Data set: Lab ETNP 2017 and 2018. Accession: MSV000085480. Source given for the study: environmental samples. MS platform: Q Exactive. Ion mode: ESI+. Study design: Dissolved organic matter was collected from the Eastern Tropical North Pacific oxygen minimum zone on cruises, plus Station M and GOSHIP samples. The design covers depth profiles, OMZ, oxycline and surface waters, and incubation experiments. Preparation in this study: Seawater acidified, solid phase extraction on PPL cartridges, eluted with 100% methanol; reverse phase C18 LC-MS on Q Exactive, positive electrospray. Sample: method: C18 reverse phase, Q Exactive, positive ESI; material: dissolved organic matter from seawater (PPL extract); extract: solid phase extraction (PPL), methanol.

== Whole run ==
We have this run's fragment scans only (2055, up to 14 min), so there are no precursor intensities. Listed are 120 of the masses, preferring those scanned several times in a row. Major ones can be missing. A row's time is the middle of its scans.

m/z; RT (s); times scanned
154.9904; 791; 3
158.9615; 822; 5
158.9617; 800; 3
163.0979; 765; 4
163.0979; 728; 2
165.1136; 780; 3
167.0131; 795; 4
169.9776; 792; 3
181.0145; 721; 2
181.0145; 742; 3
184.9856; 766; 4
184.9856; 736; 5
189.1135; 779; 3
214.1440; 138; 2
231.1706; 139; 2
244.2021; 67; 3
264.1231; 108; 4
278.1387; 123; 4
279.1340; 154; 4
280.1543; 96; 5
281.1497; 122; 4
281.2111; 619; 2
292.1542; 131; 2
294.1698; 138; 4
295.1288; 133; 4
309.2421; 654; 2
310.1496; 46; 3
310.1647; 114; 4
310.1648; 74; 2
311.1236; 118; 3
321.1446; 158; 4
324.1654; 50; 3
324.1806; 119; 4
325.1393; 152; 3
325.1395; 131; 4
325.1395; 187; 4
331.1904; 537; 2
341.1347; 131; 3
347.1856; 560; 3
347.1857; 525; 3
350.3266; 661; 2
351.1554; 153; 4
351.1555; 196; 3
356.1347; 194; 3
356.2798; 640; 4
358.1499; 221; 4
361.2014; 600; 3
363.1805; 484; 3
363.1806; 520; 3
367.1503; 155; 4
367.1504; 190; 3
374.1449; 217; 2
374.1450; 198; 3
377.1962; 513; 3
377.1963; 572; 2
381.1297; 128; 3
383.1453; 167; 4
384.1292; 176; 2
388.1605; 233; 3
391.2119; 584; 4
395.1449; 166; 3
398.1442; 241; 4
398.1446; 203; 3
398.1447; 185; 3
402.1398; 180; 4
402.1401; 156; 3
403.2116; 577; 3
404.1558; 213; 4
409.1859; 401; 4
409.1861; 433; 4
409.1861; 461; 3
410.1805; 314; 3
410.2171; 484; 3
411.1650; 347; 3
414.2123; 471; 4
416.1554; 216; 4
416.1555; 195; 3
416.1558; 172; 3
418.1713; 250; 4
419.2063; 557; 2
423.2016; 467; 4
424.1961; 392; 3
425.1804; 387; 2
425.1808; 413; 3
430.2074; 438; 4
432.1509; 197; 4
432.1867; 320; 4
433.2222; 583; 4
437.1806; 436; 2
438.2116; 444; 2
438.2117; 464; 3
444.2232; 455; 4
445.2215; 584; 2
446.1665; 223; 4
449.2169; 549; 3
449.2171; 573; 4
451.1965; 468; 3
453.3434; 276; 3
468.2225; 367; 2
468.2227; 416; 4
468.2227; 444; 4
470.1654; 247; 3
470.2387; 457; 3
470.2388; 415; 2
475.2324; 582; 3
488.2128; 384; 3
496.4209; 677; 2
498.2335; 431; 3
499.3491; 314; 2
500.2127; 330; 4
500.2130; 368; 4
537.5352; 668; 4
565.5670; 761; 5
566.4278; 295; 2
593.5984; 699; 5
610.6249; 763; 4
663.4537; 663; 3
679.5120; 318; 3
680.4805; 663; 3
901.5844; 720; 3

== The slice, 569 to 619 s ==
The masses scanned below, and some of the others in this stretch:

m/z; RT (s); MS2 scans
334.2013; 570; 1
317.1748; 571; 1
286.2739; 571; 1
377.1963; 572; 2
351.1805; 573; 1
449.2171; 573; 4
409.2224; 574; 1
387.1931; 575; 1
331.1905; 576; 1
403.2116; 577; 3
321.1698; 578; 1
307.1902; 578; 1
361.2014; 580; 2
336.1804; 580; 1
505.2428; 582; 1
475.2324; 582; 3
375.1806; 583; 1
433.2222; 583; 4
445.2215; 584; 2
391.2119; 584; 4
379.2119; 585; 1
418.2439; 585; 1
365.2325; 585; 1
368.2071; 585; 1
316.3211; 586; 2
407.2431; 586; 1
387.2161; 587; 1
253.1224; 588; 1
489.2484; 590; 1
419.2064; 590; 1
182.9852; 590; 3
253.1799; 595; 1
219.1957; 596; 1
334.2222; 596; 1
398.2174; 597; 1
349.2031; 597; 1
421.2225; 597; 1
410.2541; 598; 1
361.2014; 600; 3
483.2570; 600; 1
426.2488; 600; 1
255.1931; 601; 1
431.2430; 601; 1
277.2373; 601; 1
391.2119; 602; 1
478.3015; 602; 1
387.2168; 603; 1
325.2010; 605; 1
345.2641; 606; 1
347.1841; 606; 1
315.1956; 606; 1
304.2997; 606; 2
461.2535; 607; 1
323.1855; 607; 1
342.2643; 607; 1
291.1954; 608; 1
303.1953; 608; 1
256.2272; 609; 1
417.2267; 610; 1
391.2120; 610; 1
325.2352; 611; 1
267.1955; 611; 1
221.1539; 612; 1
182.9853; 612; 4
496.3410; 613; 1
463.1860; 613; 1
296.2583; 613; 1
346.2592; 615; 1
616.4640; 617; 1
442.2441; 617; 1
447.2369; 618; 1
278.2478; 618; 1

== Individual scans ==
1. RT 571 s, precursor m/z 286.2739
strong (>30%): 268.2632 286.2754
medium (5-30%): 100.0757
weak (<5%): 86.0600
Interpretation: C17H36NO2+; most likely C17H35NO2 as [M+H]+. No structure assigned.
Peak formulas, by exact mass: 286.2754 C17H36NO2+ precursor; 268.2632 C17H34NO+ loss of H2O; 100.0757 C5H10NO+; 86.0600 C4H8NO+

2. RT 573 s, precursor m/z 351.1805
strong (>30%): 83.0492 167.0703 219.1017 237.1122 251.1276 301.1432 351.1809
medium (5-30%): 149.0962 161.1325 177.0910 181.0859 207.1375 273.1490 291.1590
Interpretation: Composition C19H27O6+; not identified further.
Peak formulas, by exact mass: 351.1809 C19H27O6+ precursor; 301.1432 C18H21O4+; 291.1590 C17H23O4+ loss of C2H4O2; 273.1490 C17H21O3+ loss of C2H6O3; 251.1276 C14H19O4+; 237.1122 C13H17O4+; 219.1017 C13H15O3+; 207.1375 C13H19O2+; 181.0859 C10H13O3+; 177.0910 C11H13O2+; 167.0703 C9H11O3+; 161.1325 C12H17+; 149.0962 C10H13O+; 83.0492 C5H7O+

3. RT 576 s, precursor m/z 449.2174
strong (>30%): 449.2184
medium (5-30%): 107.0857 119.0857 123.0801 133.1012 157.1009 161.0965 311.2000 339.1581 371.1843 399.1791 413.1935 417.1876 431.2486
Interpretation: Tentative composition C24H33O8+.
Peak formulas, by exact mass: 449.2184 C24H33O8+ precursor; 399.1791 C23H27O6+; 371.1843 C22H27O5+ loss of C2H6O3; 339.1581 C21H23O4+; 311.2000 C21H27O2+; 161.0965 C11H13O+; 157.1009 C12H13+; 133.1012 C10H13+; 123.0801 C8H11O+; 119.0857 C9H11+; 107.0857 C8H11+

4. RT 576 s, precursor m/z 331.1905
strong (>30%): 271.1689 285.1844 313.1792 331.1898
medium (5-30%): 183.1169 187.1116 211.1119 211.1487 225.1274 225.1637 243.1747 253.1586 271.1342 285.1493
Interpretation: Composition C20H27O4+; not identified further.
Peak formulas, by exact mass: 331.1898 C20H27O4+ precursor; 313.1792 C20H25O3+ loss of H2O; 285.1844 C19H25O2+ loss of CH2O2; 285.1493 C18H21O3+ loss of C2H6O; 271.1689 C18H23O2+ loss of C2H4O2; 253.1586 C18H21O+ loss of C2H6O3; 243.1747 C17H23O+ loss of C3H4O3; 225.1637 C17H21+; 225.1274 C16H17O+; 211.1487 C16H19+; 211.1119 C15H15O+; 187.1116 C13H15O+; 183.1169 C14H15+

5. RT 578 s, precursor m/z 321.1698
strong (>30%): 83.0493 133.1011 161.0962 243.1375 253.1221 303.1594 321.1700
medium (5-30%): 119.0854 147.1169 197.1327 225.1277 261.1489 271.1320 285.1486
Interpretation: C18H25O5+; most likely C18H24O5 as [M+H]+. No structure assigned.
Peak formulas, by exact mass: 321.1700 C18H25O5+ precursor; 303.1594 C18H23O4+ loss of H2O; 285.1486 C18H21O3+ loss of 2 H2O; 271.1320 C17H19O3+; 261.1489 C16H21O3+ loss of C2H4O2; 253.1221 C17H17O2+; 243.1375 C16H19O2+ loss of C2H6O3; 225.1277 C16H17O+; 197.1327 C15H17+; 161.0962 C11H13O+; 147.1169 C11H15+; 133.1011 C10H13+; 119.0854 C9H11+; 83.0493 C5H7O+

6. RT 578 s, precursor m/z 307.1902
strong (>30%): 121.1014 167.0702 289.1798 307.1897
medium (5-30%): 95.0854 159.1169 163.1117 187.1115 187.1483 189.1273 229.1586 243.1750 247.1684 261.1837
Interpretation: Composition C18H27O4+; not identified further.
Peak formulas, by exact mass: 307.1897 C18H27O4+ precursor; 289.1798 C18H25O3+ loss of H2O; 247.1684 C16H23O2+ loss of C2H4O2; 243.1750 C17H23O+ loss of CH2O2 + H2O; 229.1586 C16H21O+ loss of C2H6O3; 189.1273 C13H17O+; 187.1483 C14H19+; 187.1115 C13H15O+; 167.0702 C9H11O3+; 163.1117 C11H15O+; 159.1169 C12H15+; 121.1014 C9H13+; 95.0854 C7H11+

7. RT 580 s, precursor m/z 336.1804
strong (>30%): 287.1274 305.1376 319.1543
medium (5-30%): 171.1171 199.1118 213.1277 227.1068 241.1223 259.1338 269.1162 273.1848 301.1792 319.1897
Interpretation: C18H26NO5+; most likely C18H22O5 as [M+NH4]+. No structure assigned.
Peak formulas, by exact mass: 319.1543 C18H23O5+ loss of NH3; 305.1376 C17H21O5+ loss of CH5N; 287.1274 C17H19O4+; 269.1162 C17H17O3+; 259.1338 C16H19O3+ loss of C2H7NO2; 241.1223 C16H17O2+; 227.1068 C15H15O2+; 213.1277 C15H17O+; 199.1118 C14H15O+; 171.1171 C13H15+

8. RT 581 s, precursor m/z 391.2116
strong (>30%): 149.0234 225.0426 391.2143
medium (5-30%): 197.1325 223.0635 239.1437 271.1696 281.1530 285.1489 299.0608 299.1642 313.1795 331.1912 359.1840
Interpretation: C22H31O6+; most likely C22H30O6 as [M+H]+. No structure assigned.
Peak formulas, by exact mass: 391.2143 C22H31O6+ precursor; 359.1840 C21H27O5+ loss of CH4O; 331.1912 C20H27O4+ loss of C2H4O2; 313.1795 C20H25O3+ loss of C2H6O3; 299.1642 C19H23O3+ loss of C3H8O3; 285.1489 C18H21O3+; 281.1530 C19H21O2+; 271.1696 C18H23O2+; 239.1437 C17H19O+; 197.1325 C15H17+; 149.0234 C8H5O3+
Possible structures (probability): Neoquassin, COC1=CC(C)C2CC3OC(O)CC4C(C)=C(OC)C(=O)C(C2(C)C1=O)C34C as [M+H]+, p=12%; C=C1CC23CC1(O)CCC2C1(C=O)CCCC(C)(C(=O)OC)C1C3C(=O)OC as [M+H]+, p=4%; COC(=O)C(=CC1=C(C(=O)OC)C23CCCC(C)(C)C2CC1OC3=O)C(C)C as [M+H]+, p=4%; Nigakilactone F, COC1=CC(C)C2CC3OC(=O)CC4C(C)(O)C(OC)C(O)C(C2(C)C1=O)C34C as [M+H-H2O]+, p=3%; something else, p=77%

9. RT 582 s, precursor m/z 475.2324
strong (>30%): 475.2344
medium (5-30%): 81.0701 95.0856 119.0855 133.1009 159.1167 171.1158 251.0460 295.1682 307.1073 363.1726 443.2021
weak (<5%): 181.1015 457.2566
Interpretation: Tentative composition C26H35O8+.
Peak formulas, by exact mass: 475.2344 C26H35O8+ precursor; 295.1682 C20H23O2+; 181.1015 C14H13+; 159.1167 C12H15+; 133.1009 C10H13+; 119.0855 C9H11+; 95.0856 C7H11+; 81.0701 C6H9+

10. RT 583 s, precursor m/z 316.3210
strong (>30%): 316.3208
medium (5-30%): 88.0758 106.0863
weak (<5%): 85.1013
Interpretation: Composition C19H42NO2+; not identified further.
Peak formulas, by exact mass: 316.3208 C19H42NO2+ precursor; 85.1013 C6H13+

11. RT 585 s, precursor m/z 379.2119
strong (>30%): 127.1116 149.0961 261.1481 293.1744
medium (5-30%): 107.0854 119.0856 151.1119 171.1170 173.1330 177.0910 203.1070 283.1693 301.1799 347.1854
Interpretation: C21H31O6+; most likely C21H30O6 as [M+H]+. No structure assigned.
Peak formulas, by exact mass: 347.1854 C20H27O5+ loss of CH4O; 301.1799 C19H25O3+ loss of C2H6O3; 293.1744 C17H25O4+ loss of C4H6O2; 283.1693 C19H23O2+; 261.1481 C16H21O3+; 203.1070 C13H15O2+; 177.0910 C11H13O2+; 173.1330 C13H17+; 171.1170 C13H15+; 151.1119 C10H15O+; 149.0961 C10H13O+; 127.1116 C8H15O+; 119.0856 C9H11+; 107.0854 C8H11+

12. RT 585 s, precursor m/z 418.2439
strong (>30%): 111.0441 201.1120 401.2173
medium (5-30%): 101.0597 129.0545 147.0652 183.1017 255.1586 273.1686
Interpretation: Composition C20H36NO8+; not identified further. Class: Carboxylic acids and derivatives.
Peak formulas, by exact mass: 401.2173 C20H33O8+ loss of NH3; 273.1686 C14H25O5+; 255.1586 C14H23O4+; 201.1120 C10H17O4+; 183.1017 C10H15O3+; 147.0652 C6H11O4+; 129.0545 C6H9O3+; 111.0441 C6H7O2+; 101.0597 C5H9O2+

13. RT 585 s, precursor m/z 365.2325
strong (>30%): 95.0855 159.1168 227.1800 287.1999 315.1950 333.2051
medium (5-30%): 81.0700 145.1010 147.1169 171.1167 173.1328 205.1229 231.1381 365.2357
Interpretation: Composition C21H33O5+; not identified further.
Peak formulas, by exact mass: 365.2357 C21H33O5+ precursor; 333.2051 C20H29O4+ loss of CH4O; 315.1950 C20H27O3+; 287.1999 C19H27O2+ loss of C2H6O3; 231.1381 C15H19O2+; 227.1800 C17H23+; 205.1229 C13H17O2+; 173.1328 C13H17+; 171.1167 C13H15+; 159.1168 C12H15+; 147.1169 C11H15+; 145.1010 C11H13+; 95.0855 C7H11+; 81.0700 C6H9+

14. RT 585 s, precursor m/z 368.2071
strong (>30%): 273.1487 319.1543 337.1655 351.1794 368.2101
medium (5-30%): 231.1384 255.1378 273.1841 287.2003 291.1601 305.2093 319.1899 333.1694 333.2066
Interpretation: C19H30NO6+; most likely C19H26O6 as [M+NH4]+. No structure assigned.
Peak formulas, by exact mass: 368.2101 C19H30NO6+ precursor; 351.1794 C19H27O6+ loss of NH3; 337.1655 C18H25O6+ loss of CH5N; 333.1694 C19H25O5+ loss of H2O + NH3; 319.1543 C18H23O5+; 291.1601 C17H23O4+ loss of C2H7NO2; 273.1841 C18H25O2+ loss of CH5NO4; 273.1487 C17H21O3+; 255.1378 C17H19O2+; 231.1384 C15H19O2+

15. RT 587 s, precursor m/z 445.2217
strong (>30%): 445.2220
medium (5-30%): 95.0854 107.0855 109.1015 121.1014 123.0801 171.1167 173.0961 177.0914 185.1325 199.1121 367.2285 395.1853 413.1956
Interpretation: Tentative composition C25H33O7+.
Peak formulas, by exact mass: 445.2220 C25H33O7+ precursor; 413.1956 C24H29O6+ loss of CH4O; 395.1853 C24H27O5+; 199.1121 C14H15O+; 185.1325 C14H17+; 177.0914 C11H13O2+; 173.0961 C12H13O+; 171.1167 C13H15+; 123.0801 C8H11O+; 121.1014 C9H13+; 109.1015 C8H13+; 107.0855 C8H11+; 95.0854 C7H11+

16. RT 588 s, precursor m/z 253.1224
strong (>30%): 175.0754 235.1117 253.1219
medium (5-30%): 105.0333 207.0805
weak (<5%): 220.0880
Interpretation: Composition C17H17O2+; not identified further.
Peak formulas, by exact mass: 253.1219 C17H17O2+ precursor; 235.1117 C17H15O+ loss of H2O; 207.0805 C15H11O+ loss of C2H6O; 175.0754 C11H11O2+ loss of C6H6; 105.0333 C7H5O+

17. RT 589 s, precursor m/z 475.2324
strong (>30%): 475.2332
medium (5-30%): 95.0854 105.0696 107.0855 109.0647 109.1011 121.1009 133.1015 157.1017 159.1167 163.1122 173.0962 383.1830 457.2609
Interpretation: Tentative composition C26H35O8+.
Peak formulas, by exact mass: 475.2332 C26H35O8+ precursor; 173.0962 C12H13O+; 163.1122 C11H15O+; 159.1167 C12H15+; 157.1017 C12H13+; 133.1015 C10H13+; 121.1009 C9H13+; 109.1011 C8H13+; 109.0647 C7H9O+; 107.0855 C8H11+; 105.0696 C8H9+; 95.0854 C7H11+

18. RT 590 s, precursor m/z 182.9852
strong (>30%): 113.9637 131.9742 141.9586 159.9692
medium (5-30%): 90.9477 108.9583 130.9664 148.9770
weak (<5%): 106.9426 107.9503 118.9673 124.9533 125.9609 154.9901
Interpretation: Probably not a sample metabolite as such: iron adduct ion, FeC5H7N2O2+.

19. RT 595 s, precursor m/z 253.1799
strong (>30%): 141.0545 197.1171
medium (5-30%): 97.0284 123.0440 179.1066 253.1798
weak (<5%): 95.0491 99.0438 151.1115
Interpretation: C15H25O3+; most likely C15H24O3 as [M+H]+. No structure assigned.
Peak formulas, by exact mass: 253.1798 C15H25O3+ precursor; 197.1171 C11H17O3+ loss of C4H8; 179.1066 C11H15O2+ loss of C4H10O; 141.0545 C7H9O3+; 123.0440 C7H7O2+; 97.0284 C5H5O2+
Possible structures for C15H24O3 [M+H]+ (probability): 5,7-ditert-butyl-8-oxabicyclo[3.2.1]octane-3,6-dione, CC(C)(C)C1C(=O)C2(C(C)(C)C)CC(=O)CC1O2, p=9%; CC(C)(C)CC(=O)C=CC=CC(=O)OC(C)(C)C (in silico), p=4%; something else, p=87%

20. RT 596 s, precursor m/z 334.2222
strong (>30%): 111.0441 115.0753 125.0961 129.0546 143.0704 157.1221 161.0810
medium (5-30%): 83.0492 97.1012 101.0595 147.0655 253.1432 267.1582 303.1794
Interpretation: C16H32NO6+; most likely C16H28O6 as [M+NH4]+. No structure assigned. Class: Fatty Acyls.
Peak formulas, by exact mass: 303.1794 C15H27O6+ loss of CH5N; 267.1582 C15H23O4+; 253.1432 C14H21O4+; 161.0810 C7H13O4+; 157.1221 C9H17O2+; 147.0655 C6H11O4+; 143.0704 C7H11O3+; 129.0546 C6H9O3+; 125.0961 C8H13O+; 115.0753 C6H11O2+; 111.0441 C6H7O2+; 101.0595 C5H9O2+; 97.1012 C7H13+; 83.0492 C5H7O+

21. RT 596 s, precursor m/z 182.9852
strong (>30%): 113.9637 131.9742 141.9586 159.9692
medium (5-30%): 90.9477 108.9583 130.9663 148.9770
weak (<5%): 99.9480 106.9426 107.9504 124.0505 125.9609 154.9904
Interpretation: Probably not a sample metabolite as such: iron adduct ion, FeC5H7N2O2+.

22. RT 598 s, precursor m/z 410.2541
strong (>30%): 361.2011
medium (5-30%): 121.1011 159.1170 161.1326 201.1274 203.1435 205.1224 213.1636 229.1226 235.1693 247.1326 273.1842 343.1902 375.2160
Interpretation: C22H36NO6+; most likely C22H32O6 as [M+NH4]+. No structure assigned.
Peak formulas, by exact mass: 375.2160 C22H31O5+ loss of H2O + NH3; 361.2011 C21H29O5+; 343.1902 C21H27O4+; 273.1842 C18H25O2+; 247.1326 C15H19O3+; 235.1693 C15H23O2+; 213.1636 C16H21+; 205.1224 C13H17O2+; 203.1435 C14H19O+; 201.1274 C14H17O+; 161.1326 C12H17+; 159.1170 C12H15+; 121.1011 C9H13+

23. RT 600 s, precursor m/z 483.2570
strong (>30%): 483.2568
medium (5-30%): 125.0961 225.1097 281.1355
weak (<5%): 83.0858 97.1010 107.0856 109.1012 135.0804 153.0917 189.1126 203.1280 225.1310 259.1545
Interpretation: C23H40NaO9+; most likely C23H40O9 as [M+Na]+. No structure assigned. Class: Glycerolipids.
Peak formulas, by exact mass: 483.2568 C23H40NaO9+ precursor; 281.1355 C13H22NaO5+; 259.1545 C13H23O5+; 225.1097 C10H18NaO4+; 203.1280 C10H19O4+; 189.1126 C9H17O4+; 153.0917 C9H13O2+; 135.0804 C9H11O+; 125.0961 C8H13O+; 109.1012 C8H13+; 107.0856 C8H11+; 97.1010 C7H13+; 83.0858 C6H11+

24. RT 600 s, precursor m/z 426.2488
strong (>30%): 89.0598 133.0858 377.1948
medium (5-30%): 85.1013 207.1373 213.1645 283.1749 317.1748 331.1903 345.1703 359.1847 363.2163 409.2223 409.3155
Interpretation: C22H36NO7+; most likely C22H32O7 as [M+NH4]+. No structure assigned.
Peak formulas, by exact mass: 409.2223 C22H33O7+ loss of NH3; 377.1948 C21H29O6+; 363.2163 C21H31O5+ loss of CH5NO2; 359.1847 C21H27O5+; 345.1703 C20H25O5+; 331.1903 C20H27O4+; 317.1748 C19H25O4+; 283.1749 C12H27O7+; 213.1645 C16H21+; 207.1373 C13H19O2+; 133.0858 C6H13O3+; 89.0598 C4H9O2+; 85.1013 C6H13+

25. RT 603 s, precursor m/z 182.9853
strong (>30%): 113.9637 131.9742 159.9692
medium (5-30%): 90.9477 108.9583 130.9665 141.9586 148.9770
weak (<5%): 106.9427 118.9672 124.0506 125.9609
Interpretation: Probably not a sample metabolite as such: iron adduct ion, FeC5H7N2O2+.

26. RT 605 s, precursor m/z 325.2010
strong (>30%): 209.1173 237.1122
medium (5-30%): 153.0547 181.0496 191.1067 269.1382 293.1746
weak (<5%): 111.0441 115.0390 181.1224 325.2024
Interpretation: Tentative composition C18H29O5+.
Peak formulas, by exact mass: 325.2024 C18H29O5+ precursor; 293.1746 C17H25O4+ loss of CH4O; 269.1382 C14H21O5+ loss of C4H8; 237.1122 C13H17O4+ loss of C5H12O; 209.1173 C12H17O3+; 191.1067 C12H15O2+; 181.0496 C9H9O4+; 153.0547 C8H9O3+; 111.0441 C6H7O2+

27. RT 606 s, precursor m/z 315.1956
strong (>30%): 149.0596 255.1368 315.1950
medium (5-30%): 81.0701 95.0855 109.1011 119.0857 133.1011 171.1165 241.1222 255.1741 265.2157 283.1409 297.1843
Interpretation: Composition C20H27O3+; not identified further.
Peak formulas, by exact mass: 315.1950 C20H27O3+ precursor; 297.1843 C20H25O2+ loss of H2O; 255.1741 C18H23O+ loss of C2H4O2; 241.1222 C16H17O2+ loss of C4H10O; 171.1165 C13H15+; 149.0596 C9H9O2+; 133.1011 C10H13+; 119.0857 C9H11+; 109.1011 C8H13+; 95.0855 C7H11+; 81.0701 C6H9+

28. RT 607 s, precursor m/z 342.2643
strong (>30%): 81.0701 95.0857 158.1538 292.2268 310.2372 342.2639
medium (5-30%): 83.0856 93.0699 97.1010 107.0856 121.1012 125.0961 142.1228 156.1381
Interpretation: Composition C19H36NO4+; not identified further.
Peak formulas, by exact mass: 342.2639 C19H36NO4+ precursor; 310.2372 C18H32NO3+ loss of CH4O; 292.2268 C18H30NO2+; 158.1538 C9H20NO+; 156.1381 C9H18NO+; 142.1228 C8H16NO+; 125.0961 C8H13O+; 121.1012 C9H13+; 107.0856 C8H11+; 97.1010 C7H13+; 95.0857 C7H11+; 93.0699 C7H9+; 83.0856 C6H11+; 81.0701 C6H9+

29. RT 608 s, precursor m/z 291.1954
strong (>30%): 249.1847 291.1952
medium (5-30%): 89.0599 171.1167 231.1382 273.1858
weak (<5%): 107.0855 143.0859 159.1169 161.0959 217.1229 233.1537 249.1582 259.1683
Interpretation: Composition C18H27O3+; not identified further.
Peak formulas, by exact mass: 291.1952 C18H27O3+ precursor; 273.1858 C18H25O2+ loss of H2O; 259.1683 C17H23O2+ loss of CH4O; 249.1847 C16H25O2+ loss of C2H2O; 233.1537 C15H21O2+ loss of C3H6O; 231.1382 C15H19O2+ loss of C3H8O; 217.1229 C14H17O2+ loss of C4H10O; 171.1167 C13H15+; 159.1169 C12H15+; 143.0859 C11H11+; 107.0855 C8H11+

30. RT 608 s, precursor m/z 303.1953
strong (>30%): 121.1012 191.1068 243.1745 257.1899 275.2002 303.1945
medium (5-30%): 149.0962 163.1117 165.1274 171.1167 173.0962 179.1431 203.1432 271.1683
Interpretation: Composition C19H27O3+; not identified further.
Peak formulas, by exact mass: 303.1945 C19H27O3+ precursor; 275.2002 C18H27O2+ loss of CO; 271.1683 C18H23O2+ loss of CH4O; 257.1899 C18H25O+ loss of CH2O2; 243.1745 C17H23O+ loss of C2H4O2; 203.1432 C14H19O+; 191.1068 C12H15O2+; 179.1431 C12H19O+; 173.0962 C12H13O+; 171.1167 C13H15+; 165.1274 C11H17O+; 163.1117 C11H15O+; 149.0962 C10H13O+; 121.1012 C9H13+

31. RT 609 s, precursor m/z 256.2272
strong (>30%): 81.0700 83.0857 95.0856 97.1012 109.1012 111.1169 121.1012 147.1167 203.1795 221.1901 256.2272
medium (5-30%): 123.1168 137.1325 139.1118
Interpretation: Composition C15H30NO2+; not identified further.
Peak formulas, by exact mass: 256.2272 C15H30NO2+ precursor; 221.1901 C15H25O+ loss of H2O + NH3; 203.1795 C15H23+ loss of 2 H2O + NH3; 139.1118 C9H15O+; 137.1325 C10H17+; 123.1168 C9H15+; 121.1012 C9H13+; 111.1169 C8H15+; 109.1012 C8H13+; 97.1012 C7H13+; 95.0856 C7H11+; 83.0857 C6H11+; 81.0700 C6H9+

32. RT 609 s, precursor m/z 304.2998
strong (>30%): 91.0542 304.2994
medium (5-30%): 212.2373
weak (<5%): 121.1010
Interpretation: [M]+ of C21H38N: Benzododecinium, CCCCCCCCCCCC[N+](C)(C)Cc1ccccc1, or an isomer much like it. Class: Benzene and substituted derivatives.
Peak formulas, by exact mass: 304.2994 C21H38N+ precursor; 212.2373 C14H30N+ loss of C7H8; 121.1010 C9H13+; 91.0542 C7H7+

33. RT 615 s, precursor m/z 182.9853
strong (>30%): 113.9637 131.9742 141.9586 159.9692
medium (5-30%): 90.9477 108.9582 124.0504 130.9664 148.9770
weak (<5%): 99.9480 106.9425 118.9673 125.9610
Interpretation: Probably not a sample metabolite as such: iron adduct ion, FeC5H7N2O2+.

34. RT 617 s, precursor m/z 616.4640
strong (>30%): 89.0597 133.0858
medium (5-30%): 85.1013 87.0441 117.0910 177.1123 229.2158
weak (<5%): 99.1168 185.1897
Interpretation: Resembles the [M+NH4]+ spectrum of Polidocanol (CCCCCCCCCCCCOCCOCCOCCOCCOCCOCCOCCOCCOCCO, m/z 600.4681); the precursor differs by +O. 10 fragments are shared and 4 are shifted. So [M+NH4]+ of C30H62O11. The link is tentative.
Peak formulas, by exact mass: 229.2158 C14H29O2+; 185.1897 C12H25O+; 177.1123 C8H17O4+; 133.0858 C6H13O3+; 117.0910 C6H13O2+; 99.1168 C7H15+; 89.0597 C4H9O2+; 87.0441 C4H7O2+; 85.1013 C6H13+

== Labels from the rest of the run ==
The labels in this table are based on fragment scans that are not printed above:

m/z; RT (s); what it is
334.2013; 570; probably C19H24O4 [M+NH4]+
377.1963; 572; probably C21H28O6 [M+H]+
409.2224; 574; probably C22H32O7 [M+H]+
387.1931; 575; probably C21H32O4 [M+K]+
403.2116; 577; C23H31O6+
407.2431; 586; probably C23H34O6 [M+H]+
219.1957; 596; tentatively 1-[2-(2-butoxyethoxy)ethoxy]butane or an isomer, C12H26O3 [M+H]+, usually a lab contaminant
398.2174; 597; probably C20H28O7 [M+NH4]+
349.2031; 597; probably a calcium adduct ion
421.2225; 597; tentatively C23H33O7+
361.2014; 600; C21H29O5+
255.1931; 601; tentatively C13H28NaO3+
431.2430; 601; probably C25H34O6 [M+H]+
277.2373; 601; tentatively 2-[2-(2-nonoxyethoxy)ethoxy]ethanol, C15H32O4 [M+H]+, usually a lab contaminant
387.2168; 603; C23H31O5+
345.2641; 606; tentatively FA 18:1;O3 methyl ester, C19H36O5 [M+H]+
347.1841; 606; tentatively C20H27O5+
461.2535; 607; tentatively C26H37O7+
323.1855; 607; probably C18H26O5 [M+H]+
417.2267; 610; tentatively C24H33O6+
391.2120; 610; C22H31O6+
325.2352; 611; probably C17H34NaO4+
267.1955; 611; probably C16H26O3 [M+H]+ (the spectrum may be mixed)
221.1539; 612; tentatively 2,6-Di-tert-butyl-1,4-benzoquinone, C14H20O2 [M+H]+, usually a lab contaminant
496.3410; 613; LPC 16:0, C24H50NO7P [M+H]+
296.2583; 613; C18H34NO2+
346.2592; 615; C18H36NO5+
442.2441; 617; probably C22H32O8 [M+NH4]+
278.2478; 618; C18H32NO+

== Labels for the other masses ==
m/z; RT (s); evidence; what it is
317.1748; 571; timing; probably [M+H]+ of the molecule that gives 334.2013 (C19H24O4)
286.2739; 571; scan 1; probably C17H35NO2 [M+H]+
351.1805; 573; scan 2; C19H27O6+
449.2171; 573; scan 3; tentatively C24H33O8+
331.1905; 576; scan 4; C20H27O4+
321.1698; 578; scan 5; probably C18H24O5 [M+H]+
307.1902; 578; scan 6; C18H27O4+
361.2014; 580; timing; probably [M+H-H2O]+ of the molecule that gives 379.2119 (C21H30O6)
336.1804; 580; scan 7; probably C18H22O5 [M+NH4]+
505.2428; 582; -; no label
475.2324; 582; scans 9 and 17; tentatively C26H35O8+
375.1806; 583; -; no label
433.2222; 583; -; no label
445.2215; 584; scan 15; tentatively C25H33O7+
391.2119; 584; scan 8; probably C22H30O6 [M+H]+
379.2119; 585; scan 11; probably C21H30O6 [M+H]+
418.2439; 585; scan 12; C20H36NO8+
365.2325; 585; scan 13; C21H33O5+
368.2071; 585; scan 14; probably C19H26O6 [M+NH4]+
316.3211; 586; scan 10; C19H42NO2+
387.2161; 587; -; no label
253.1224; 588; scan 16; C17H17O2+
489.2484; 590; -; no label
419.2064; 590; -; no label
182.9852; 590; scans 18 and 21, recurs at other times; probably an iron adduct ion (perhaps background, or a peak's tail)
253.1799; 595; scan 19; probably C15H24O3 [M+H]+
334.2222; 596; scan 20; probably C16H28O6 [M+NH4]+
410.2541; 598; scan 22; probably C22H32O6 [M+NH4]+
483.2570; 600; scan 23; probably C23H40O9 [M+Na]+
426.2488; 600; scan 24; probably C22H32O7 [M+NH4]+
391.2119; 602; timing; probably [M+H-H2O]+ of the molecule that gives 426.2488 (C22H32O7)
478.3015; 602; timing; probably [M+NH4]+ of the molecule that gives 483.2570 (C23H40O9)
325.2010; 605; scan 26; tentatively C18H29O5+
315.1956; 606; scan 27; C20H27O3+
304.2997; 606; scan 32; Benzododecinium or an isomer, C21H38N [M]+, usually a lab contaminant
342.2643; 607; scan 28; C19H36NO4+
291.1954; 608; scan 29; C18H27O3+
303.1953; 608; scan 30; C19H27O3+
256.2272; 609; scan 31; C15H30NO2+
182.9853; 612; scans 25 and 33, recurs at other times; probably an iron adduct ion (perhaps background, or a peak's tail)
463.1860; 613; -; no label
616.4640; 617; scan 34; probably C30H62O11 [M+NH4]+
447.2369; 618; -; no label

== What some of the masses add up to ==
- At 570 s, 2 masses probably come from one molecule, C19H24O4: 334.2013 [M+NH4]+ and 317.1748 [M+H]+.
- At 585 s, 2 masses probably come from one molecule, C21H30O6: 379.2119 [M+H]+ and 361.2014 [M+H-H2O]+.
- At 600 s, 2 masses probably come from one molecule, C23H40O9: 483.2570 [M+Na]+ and 478.3015 [M+NH4]+.
- At 600 s, 2 masses probably come from one molecule, C22H32O7: 426.2488 [M+NH4]+ and 391.2119 [M+H-H2O]+.